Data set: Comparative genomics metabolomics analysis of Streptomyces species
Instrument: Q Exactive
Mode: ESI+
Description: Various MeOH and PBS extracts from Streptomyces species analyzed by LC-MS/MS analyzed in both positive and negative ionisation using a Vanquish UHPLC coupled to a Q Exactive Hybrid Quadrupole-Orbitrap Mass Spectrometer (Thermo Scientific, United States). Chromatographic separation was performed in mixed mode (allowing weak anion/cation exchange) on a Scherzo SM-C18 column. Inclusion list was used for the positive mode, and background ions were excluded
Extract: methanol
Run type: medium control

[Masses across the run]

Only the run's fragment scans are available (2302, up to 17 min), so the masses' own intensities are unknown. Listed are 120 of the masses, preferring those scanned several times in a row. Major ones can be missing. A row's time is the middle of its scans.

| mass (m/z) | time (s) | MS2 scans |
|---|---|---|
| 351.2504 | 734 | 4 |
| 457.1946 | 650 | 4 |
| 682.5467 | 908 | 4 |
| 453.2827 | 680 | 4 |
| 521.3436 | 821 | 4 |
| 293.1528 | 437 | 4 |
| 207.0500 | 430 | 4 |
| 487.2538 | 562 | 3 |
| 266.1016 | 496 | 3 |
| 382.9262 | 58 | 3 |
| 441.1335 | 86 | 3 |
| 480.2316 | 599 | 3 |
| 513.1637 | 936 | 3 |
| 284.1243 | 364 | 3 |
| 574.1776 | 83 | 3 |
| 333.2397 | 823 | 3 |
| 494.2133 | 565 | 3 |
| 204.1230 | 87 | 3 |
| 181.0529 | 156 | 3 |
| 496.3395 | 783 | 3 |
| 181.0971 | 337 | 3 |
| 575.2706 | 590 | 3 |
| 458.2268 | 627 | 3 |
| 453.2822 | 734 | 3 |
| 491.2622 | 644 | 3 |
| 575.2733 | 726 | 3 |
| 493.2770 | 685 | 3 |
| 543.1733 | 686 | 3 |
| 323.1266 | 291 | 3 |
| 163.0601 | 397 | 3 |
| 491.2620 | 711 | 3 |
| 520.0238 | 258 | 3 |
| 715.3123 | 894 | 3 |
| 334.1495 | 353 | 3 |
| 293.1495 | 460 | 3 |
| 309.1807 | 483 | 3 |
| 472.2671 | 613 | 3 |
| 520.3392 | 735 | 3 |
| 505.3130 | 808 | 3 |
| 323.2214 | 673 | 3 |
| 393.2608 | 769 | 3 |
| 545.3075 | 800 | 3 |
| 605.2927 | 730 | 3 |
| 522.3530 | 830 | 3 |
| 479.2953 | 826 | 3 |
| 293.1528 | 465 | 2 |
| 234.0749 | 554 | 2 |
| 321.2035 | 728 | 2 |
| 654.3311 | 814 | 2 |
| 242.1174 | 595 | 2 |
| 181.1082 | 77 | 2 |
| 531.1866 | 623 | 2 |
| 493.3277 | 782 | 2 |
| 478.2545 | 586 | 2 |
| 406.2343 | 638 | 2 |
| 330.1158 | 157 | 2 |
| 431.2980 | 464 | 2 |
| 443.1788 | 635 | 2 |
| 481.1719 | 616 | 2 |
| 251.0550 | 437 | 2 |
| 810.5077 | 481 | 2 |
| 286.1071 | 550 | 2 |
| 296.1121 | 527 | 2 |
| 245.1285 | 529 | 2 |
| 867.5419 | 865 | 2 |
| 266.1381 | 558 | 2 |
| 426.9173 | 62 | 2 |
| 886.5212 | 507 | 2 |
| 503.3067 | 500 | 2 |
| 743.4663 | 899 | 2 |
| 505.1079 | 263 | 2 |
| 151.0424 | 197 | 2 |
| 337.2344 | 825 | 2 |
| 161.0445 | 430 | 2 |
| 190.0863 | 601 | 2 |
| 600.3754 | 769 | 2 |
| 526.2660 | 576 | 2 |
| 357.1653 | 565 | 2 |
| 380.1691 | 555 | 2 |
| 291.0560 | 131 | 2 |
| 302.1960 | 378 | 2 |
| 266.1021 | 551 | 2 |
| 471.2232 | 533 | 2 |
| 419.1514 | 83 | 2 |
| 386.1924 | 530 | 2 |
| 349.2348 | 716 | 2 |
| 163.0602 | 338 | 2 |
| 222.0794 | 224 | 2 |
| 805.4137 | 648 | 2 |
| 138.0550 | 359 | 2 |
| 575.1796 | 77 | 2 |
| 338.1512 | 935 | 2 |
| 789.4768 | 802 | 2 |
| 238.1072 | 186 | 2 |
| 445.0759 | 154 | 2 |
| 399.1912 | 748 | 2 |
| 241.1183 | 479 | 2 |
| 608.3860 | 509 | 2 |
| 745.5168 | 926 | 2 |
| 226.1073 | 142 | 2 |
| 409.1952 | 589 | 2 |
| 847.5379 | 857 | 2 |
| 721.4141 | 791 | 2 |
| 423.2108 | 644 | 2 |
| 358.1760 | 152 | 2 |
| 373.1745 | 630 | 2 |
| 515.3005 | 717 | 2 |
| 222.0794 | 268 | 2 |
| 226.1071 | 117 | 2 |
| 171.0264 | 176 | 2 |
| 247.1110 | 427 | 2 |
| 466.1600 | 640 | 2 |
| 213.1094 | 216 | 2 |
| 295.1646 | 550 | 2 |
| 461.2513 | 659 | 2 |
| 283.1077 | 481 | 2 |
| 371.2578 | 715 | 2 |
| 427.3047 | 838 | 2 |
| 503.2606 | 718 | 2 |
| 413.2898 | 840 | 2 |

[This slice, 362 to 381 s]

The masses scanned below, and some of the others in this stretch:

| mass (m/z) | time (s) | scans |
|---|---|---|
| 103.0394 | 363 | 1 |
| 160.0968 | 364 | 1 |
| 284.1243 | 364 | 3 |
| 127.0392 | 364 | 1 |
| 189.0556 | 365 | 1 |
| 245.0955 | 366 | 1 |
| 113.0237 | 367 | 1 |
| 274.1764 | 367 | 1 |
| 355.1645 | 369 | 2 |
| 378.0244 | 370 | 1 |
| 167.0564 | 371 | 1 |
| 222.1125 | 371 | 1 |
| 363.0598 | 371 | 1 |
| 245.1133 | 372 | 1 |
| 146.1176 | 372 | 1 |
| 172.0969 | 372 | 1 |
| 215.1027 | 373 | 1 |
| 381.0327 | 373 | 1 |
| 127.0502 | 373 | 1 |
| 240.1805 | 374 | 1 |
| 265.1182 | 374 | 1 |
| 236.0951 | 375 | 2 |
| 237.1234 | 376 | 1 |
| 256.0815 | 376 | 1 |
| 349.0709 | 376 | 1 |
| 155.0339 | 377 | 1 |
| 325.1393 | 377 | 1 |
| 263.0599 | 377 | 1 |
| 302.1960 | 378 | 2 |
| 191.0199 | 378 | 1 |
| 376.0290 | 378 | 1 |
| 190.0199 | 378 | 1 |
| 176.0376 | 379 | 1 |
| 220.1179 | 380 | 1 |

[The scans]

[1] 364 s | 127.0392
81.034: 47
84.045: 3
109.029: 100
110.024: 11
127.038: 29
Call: The ion is C6H7O3+. Confidence 1.00.
Fragment ions:
  81.034: C5H5O+ (CH2O2 lost)
  109.029: C6H5O2+ (H2O lost)
  127.038: C6H7O3+ (precursor)

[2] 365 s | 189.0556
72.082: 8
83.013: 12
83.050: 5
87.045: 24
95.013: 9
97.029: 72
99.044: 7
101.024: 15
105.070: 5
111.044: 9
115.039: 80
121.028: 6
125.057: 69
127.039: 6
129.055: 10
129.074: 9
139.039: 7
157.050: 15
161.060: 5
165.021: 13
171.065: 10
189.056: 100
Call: Low-mass fragments fit 111.044 C6H7O2+, 97.029 C5H5O2+, 95.013 C5H3O2+, 83.050 C5H7O+.

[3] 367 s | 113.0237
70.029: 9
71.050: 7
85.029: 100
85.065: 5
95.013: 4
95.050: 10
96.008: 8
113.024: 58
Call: Best ion formula, uncertain: C5H5O3+. Confidence 0.53.
Fragment ions:
  85.029: C4H5O2+ (CO lost)
  113.024: C5H5O3+ (precursor)

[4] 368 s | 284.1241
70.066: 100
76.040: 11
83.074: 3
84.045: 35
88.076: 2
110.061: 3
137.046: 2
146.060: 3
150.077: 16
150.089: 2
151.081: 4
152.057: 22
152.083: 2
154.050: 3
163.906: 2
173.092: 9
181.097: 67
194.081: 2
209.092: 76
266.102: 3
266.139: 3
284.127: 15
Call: Likely formula C12H17N3O5 ([M+H]+, ion C12H18N3O5+). Confidence 0.88.
Fragment ions:
  70.066: C4H8N+
  76.040: C2H6NO2+
  84.045: C4H6NO+
  152.057: C4H10NO5+
  173.092: C7H13N2O3+
  181.097: C9H13N2O2+
  209.092: C10H13N2O3+ (C2H5NO2 lost)
  284.127: C12H18N3O5+ (precursor)
Structure candidates for C12H17N3O5 [M+H]+, most likely first:
  0.16 O=C(O)CNC(=O)C1CCCN1C(=O)C1CCC(=O)N1 (in silico)
  0.06 O=C1CCC(C(=O)NCC(=O)N2CCCC2C(=O)O)N1
  0.78 something else

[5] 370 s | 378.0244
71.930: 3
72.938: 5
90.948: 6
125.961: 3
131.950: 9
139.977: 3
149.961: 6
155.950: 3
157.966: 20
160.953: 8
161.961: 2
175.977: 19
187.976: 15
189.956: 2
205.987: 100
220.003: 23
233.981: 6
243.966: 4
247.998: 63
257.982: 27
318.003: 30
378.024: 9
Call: Likely inorganic or metal-containing ion. Confidence 0.80.

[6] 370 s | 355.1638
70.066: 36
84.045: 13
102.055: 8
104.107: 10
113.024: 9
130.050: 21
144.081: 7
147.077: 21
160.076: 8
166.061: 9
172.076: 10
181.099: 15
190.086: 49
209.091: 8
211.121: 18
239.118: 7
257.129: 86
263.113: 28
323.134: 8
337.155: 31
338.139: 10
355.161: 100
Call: Neutral losses: H2O to 337.155. Low-mass fragments fit 160.076 C10H10NO+, 147.077 C5H11N2O3+, 144.081 C10H10N+, 130.050 C5H8NO3+, 113.024 C5H5O3+, 104.107 C5H14NO+, 102.055 C4H8NO2+, 84.045 C4H6NO+.

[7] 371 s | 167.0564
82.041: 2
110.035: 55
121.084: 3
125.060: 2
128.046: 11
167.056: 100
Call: [M+H]+ of C6H6N4O2, probably 1-Methylxanthine, Cn1c(=O)[nH]c2nc[nH]c2c1=O. Confidence 0.71.
Fragment ions:
  110.035: C4H4N3O+ (C2H3NO lost)
  128.046: C4H6N3O2+ (C2HN lost)
  167.056: C6H7N4O2+ (precursor)
Structure candidates for C6H6N4O2 [M+H]+, most likely first:
  0.71 1-Methylxanthine, Cn1c(=O)[nH]c2nc[nH]c2c1=O
  0.29 something else

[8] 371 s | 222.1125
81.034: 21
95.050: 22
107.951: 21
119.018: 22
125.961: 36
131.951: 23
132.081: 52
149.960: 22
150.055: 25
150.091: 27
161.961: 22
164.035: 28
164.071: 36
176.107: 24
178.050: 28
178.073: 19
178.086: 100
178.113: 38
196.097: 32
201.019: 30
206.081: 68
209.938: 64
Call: Likely formula C12H15NO3 ([M+H]+, ion C12H16NO3+). Confidence 0.89.
Fragment ions:
  81.034: C5H5O+
  95.050: C6H7O+
  132.081: C9H10N+ (C3H6O3 lost)
  150.055: C8H8NO2+ (C4H8O lost)
  150.091: C9H12NO+ (C3H4O2 lost)
  164.035: C8H6NO3+ (C4H10 lost)
  164.071: C9H10NO2+ (C3H6O lost)
  176.107: C11H14NO+ (CH2O2 lost)
  178.050: C9H8NO3+ (C3H8 lost)
  178.086: C10H12NO2+ (C2H4O lost)
  196.097: C10H14NO3+ (C2H2 lost)
  206.081: C11H12NO3+ (CH4 lost)

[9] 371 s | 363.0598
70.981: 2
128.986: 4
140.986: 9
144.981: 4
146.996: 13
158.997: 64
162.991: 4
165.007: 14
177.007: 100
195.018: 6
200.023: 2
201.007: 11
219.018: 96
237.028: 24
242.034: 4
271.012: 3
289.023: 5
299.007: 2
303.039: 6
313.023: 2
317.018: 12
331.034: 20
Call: Likely metal adduct ion. Confidence 0.80.

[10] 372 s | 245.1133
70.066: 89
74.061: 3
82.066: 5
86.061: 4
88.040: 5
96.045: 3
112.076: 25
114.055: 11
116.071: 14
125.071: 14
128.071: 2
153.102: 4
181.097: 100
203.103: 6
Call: Likely formula C10H16N2O5 ([M+H]+, ion C10H17N2O5+). Confidence 0.95.
Fragment ions:
  70.066: C4H8N+
  82.066: C5H8N+
  88.040: C3H6NO2+
  112.076: C6H10NO+
  114.055: C5H8NO2+
  116.071: C5H10NO2+
  125.071: C6H9N2O+
  181.097: C9H13N2O2+ (CH2O2 + H2O lost)
  203.103: C8H15N2O4+ (C2H2O lost)
Structure candidates for C10H16N2O5 [M+H]+, most likely first:
  0.09 CC(=O)N1CCCC1C(=O)NC(CO)C(=O)O (in silico)
  0.03 Prolylglutamic acid, O=C(O)CCC(NC(=O)C1CCCN1)C(=O)O
  0.88 something else

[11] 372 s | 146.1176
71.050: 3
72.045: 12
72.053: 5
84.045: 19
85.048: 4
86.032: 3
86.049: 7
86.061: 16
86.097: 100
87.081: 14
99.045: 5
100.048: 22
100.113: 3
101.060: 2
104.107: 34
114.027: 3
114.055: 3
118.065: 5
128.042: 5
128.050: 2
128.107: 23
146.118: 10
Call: The ion is C7H16NO2+. Confidence 1.00.
Fragment ions:
  72.045: C3H6NO+ (C4H10O lost)
  84.045: C4H6NO+
  86.061: C4H8NO+ (C3H8O lost)
  86.097: C5H12N+ (C2H4O2 lost)
  87.081: C5H11O+ (C2H5NO lost)
  104.107: C5H14NO+ (C2H2O lost)
  128.107: C7H14NO+ (H2O lost)
  146.118: C7H16NO2+ (precursor)

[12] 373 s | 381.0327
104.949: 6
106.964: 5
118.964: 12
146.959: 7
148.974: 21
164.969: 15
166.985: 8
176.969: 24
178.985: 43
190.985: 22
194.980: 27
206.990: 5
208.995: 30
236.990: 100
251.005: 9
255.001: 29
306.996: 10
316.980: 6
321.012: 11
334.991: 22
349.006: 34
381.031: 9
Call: Neutral losses: CH4O to 349.006, C2H6O to 334.991, C2H4O2 to 321.012.

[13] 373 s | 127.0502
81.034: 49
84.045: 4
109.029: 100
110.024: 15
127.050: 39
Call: The ion is C5H7N2O2+.

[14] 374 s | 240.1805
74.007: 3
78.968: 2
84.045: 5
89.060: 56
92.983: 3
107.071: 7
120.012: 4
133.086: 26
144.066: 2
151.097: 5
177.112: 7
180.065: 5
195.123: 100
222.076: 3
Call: Likely formula C10H22O5 ([M+NH4]+, ion C10H26NO5+). Confidence 0.92.
Fragment ions:
  89.060: C4H9O2+
  107.071: C4H11O3+
  151.097: C6H15O4+ (C4H11NO lost)
  177.112: C8H17O4+
  195.123: C8H19O5+ (C2H7N lost)
Structure candidates for C10H22O5 [M+NH4]+, most likely first:
  0.43 3,6,9,12-Tetraoxatetradecan-1-ol, CCOCCOCCOCCOCCO
  0.57 something else

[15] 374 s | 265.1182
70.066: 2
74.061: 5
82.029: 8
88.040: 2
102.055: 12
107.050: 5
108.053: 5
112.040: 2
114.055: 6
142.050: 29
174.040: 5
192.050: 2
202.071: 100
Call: Best ion formula, uncertain: C13H17N2O4+. This ion alone may not settle the call. Some main peaks are unassigned, so the spectrum may be mixed.

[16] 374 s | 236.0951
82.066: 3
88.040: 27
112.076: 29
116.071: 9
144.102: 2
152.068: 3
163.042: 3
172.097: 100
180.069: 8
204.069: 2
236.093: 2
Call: The ion is C9H18NO4S+. Confidence 0.93.
Fragment ions:
  88.040: C3H6NO2+
  112.076: C6H10NO+
  116.071: C5H10NO2+
  172.097: C8H14NO3+ (CH4OS lost)
  180.069: C6H14NO3S+ (C3H4O lost)
  236.093: C9H18NO4S+ (precursor)

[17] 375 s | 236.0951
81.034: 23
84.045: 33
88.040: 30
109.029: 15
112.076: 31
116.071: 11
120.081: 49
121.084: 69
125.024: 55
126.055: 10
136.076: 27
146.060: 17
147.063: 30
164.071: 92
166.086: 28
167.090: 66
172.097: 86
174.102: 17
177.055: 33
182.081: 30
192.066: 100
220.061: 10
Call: Likely calcium adduct ion: CaC11H18NO2+. Confidence 0.57.

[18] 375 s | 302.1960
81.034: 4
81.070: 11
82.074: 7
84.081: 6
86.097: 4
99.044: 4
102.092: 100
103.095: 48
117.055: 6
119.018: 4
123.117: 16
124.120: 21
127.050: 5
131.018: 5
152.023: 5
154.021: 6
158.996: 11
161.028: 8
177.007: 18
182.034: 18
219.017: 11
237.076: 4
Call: Best ion formula, uncertain: C15H28NO5+.

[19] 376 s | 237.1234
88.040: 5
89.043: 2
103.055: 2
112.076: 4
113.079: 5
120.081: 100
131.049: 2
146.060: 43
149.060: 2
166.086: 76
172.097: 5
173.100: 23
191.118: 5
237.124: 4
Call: Likely formula C12H16N2O3 ([M+H]+, ion C12H17N2O3+). Confidence 0.95.
Fragment ions:
  88.040: C3H6NO2+
  120.081: C8H10N+
  146.060: C9H8NO+ (C3H9NO2 lost)
  166.086: C9H12NO2+ (C3H5NO lost)
  172.097: C8H14NO3+ (C4H3N lost)
  191.118: C11H15N2O+ (CH2O2 lost)
  237.124: C12H17N2O3+ (precursor)
Structure candidates for C12H16N2O3 [M+H]+, most likely first:
  0.29 Ala-phe, CC(N)C(=O)NC(Cc1ccccc1)C(=O)O
  0.71 something else

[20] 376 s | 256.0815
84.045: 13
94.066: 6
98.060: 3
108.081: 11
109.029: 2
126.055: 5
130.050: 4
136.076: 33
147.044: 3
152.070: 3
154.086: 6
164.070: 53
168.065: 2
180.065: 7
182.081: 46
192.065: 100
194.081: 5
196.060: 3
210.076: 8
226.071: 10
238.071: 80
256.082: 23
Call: The ion is C11H14NO6+. Confidence 0.99. Likely class: Carboxylic acids and derivatives.
Fragment ions:
  84.045: C4H6NO+
  94.066: C6H8N+
  108.081: C7H10N+
  126.055: C6H8NO2+
  136.076: C8H10NO+
  154.086: C8H12NO2+
  164.070: C9H10NO2+ (C2H4O4 lost)
  180.065: C9H10NO3+ (C2H4O3 lost)
  182.081: C9H12NO3+ (C2H2O3 lost)
  192.065: C10H10NO3+ (CH2O2 + H2O lost)
  194.081: C10H12NO3+ (CH2O3 lost)
  210.076: C10H12NO4+ (CH2O2 lost)
  226.071: C10H12NO5+ (CH2O lost)
  238.071: C11H12NO5+ (H2O lost)
  256.082: C11H14NO6+ (precursor)

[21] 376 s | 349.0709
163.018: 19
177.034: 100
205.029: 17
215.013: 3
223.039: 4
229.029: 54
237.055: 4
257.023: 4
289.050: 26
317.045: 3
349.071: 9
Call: Neutral losses: C2H4O2 to 289.050. Formula candidates: C20H13O6+ 0.87. The first would be C20H12O6 as [M+H]+.

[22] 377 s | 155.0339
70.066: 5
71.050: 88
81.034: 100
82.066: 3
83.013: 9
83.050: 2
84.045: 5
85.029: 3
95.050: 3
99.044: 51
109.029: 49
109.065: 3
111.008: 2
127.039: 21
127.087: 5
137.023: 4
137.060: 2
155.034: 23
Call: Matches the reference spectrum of patulin. Formula C7H6O4, ion [M+H]+, structure O=C1C=C2C(=CCOC2O)O1.
Fragment ions:
  71.050: C4H7O+ (C3O3 lost)
  81.034: C5H5O+ (C2H2O3 lost)
  83.013: C4H3O2+ (C3H4O2 lost)
  83.050: C5H7O+ (C2O3 lost)
  85.029: C4H5O2+ (C3H2O2 lost)
  99.044: C5H7O2+ (C2O2 lost)
  109.029: C6H5O2+ (CH2O2 lost)
  111.008: C5H3O3+ (C2H4O lost)
  127.039: C6H7O3+ (CO lost)
  137.023: C7H5O3+ (H2O lost)
  155.034: C7H7O4+ (precursor)

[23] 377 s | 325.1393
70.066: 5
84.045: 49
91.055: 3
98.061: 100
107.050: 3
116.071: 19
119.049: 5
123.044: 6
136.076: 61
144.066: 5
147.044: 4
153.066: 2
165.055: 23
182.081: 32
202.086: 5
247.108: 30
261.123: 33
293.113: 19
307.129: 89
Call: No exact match. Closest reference: alpha-Glutamyl-Tyrosine, NC(CCC(=O)O)C(O)=NC(Cc1ccc(O)cc1)C(=O)O ([M+H]+ 311.1238), shifted by +14.0157 (+CH2). So [M+H]+ of C15H20N2O6. Treat the relationship as a lead only.
Fragment ions:
  84.045: C4H6NO+
  98.061: C5H8NO+
  116.071: C5H10NO2+
  136.076: C8H10NO+
  153.066: C7H9N2O2+
  165.055: C9H9O3+
  182.081: C9H12NO3+
  202.086: C12H12NO2+
  247.108: C13H15N2O3+ (C2H6O3 lost)
  261.123: C14H17N2O3+ (CH2O2 + H2O lost)
  293.113: C14H17N2O5+ (CH4O lost)
  307.129: C15H19N2O5+ (H2O lost)

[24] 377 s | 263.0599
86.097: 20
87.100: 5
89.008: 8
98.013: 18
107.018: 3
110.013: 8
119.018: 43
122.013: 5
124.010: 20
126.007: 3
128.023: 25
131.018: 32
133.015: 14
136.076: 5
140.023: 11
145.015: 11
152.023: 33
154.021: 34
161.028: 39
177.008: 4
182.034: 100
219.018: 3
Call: Neutral losses: C5H8O4 to 131.018. Low-mass fragments fit 136.076 C8H10NO+.

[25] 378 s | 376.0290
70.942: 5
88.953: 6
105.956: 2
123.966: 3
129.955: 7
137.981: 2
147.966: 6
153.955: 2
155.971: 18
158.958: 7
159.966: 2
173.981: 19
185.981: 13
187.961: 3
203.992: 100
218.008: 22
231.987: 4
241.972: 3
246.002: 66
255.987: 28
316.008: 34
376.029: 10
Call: Likely inorganic or metal-containing ion. Confidence 0.65.

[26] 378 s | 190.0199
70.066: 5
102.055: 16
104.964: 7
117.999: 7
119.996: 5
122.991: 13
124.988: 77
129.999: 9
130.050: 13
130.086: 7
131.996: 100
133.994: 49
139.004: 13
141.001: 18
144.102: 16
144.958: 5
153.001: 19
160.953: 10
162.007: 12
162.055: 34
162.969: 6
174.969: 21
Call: No annotation.

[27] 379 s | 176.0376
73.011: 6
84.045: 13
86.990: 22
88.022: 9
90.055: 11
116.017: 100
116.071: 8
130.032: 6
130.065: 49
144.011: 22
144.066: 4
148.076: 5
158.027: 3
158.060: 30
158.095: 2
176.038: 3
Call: Likely formula C6H9NO3S ([M+H]+, ion C6H10NO3S+). Confidence 0.94.
Fragment ions:
  73.011: C3H5S+
  84.045: C4H6NO+ (C2H4O2S lost)
  86.990: C3H3OS+ (C3H7NO2 lost)
  88.022: C3H6NS+ (C3H4O3 lost)
  90.055: C3H8NO2+ (C3H2OS lost)
  116.017: C4H6NOS+ (C2H4O2 lost)
  116.071: C5H10NO2+ (COS lost)
  130.032: C5H8NOS+ (CH2O2 lost)
  144.011: C5H6NO2S+ (CH4O lost)
  144.066: C6H10NO3+ (S lost)
  176.038: C6H10NO3S+ (precursor)

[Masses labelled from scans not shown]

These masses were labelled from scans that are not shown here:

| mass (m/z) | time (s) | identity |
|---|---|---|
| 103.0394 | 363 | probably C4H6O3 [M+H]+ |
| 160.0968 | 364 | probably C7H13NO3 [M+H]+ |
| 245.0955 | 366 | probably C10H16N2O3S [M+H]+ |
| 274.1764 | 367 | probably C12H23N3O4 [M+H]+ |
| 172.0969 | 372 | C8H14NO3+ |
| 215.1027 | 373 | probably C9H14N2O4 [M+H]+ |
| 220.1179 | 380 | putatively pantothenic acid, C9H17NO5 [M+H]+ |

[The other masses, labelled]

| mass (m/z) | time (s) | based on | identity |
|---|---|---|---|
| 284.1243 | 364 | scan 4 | probably C12H17N3O5 [M+H]+ |
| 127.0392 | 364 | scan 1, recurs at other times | C6H7O3+ (perhaps background, or a peak's tail) |
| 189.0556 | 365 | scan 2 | no label |
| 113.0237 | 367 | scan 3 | tentatively C5H5O3+ |
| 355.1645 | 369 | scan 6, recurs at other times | no label (perhaps background, or a peak's tail) |
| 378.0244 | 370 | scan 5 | probably an inorganic or metal-containing ion |
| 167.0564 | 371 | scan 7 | likely 1-Methylxanthine, C6H6N4O2 [M+H]+ |
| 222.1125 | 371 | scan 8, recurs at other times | probably C12H15NO3 [M+H]+ (perhaps background, or a peak's tail) |
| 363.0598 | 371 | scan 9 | probably a metal adduct ion |
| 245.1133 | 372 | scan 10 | probably C10H16N2O5 [M+H]+ |
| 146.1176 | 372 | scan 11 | C7H16NO2+ |
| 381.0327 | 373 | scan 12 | no label |
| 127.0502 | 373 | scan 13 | probably C5H7N2O2+ |
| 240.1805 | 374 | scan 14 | probably C10H22O5 [M+NH4]+ |
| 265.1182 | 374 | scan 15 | tentatively C13H17N2O4+ (the spectrum may be mixed) |
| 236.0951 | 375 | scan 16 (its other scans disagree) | C9H18NO4S+ |
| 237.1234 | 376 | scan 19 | probably C12H16N2O3 [M+H]+ |
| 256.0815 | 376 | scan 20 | C11H14NO6+ |
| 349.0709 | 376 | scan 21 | no label |
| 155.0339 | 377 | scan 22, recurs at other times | putatively patulin, C7H6O4 [M+H]+ (perhaps background, or a peak's tail) |
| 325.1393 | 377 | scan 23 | probably C15H20N2O6 [M+H]+ |
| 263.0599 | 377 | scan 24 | no label |
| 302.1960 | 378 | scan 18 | tentatively C15H28NO5+ |
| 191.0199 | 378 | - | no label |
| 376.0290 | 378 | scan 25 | probably an inorganic or metal-containing ion |
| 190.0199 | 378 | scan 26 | no label |
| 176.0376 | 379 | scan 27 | probably C6H9NO3S [M+H]+ |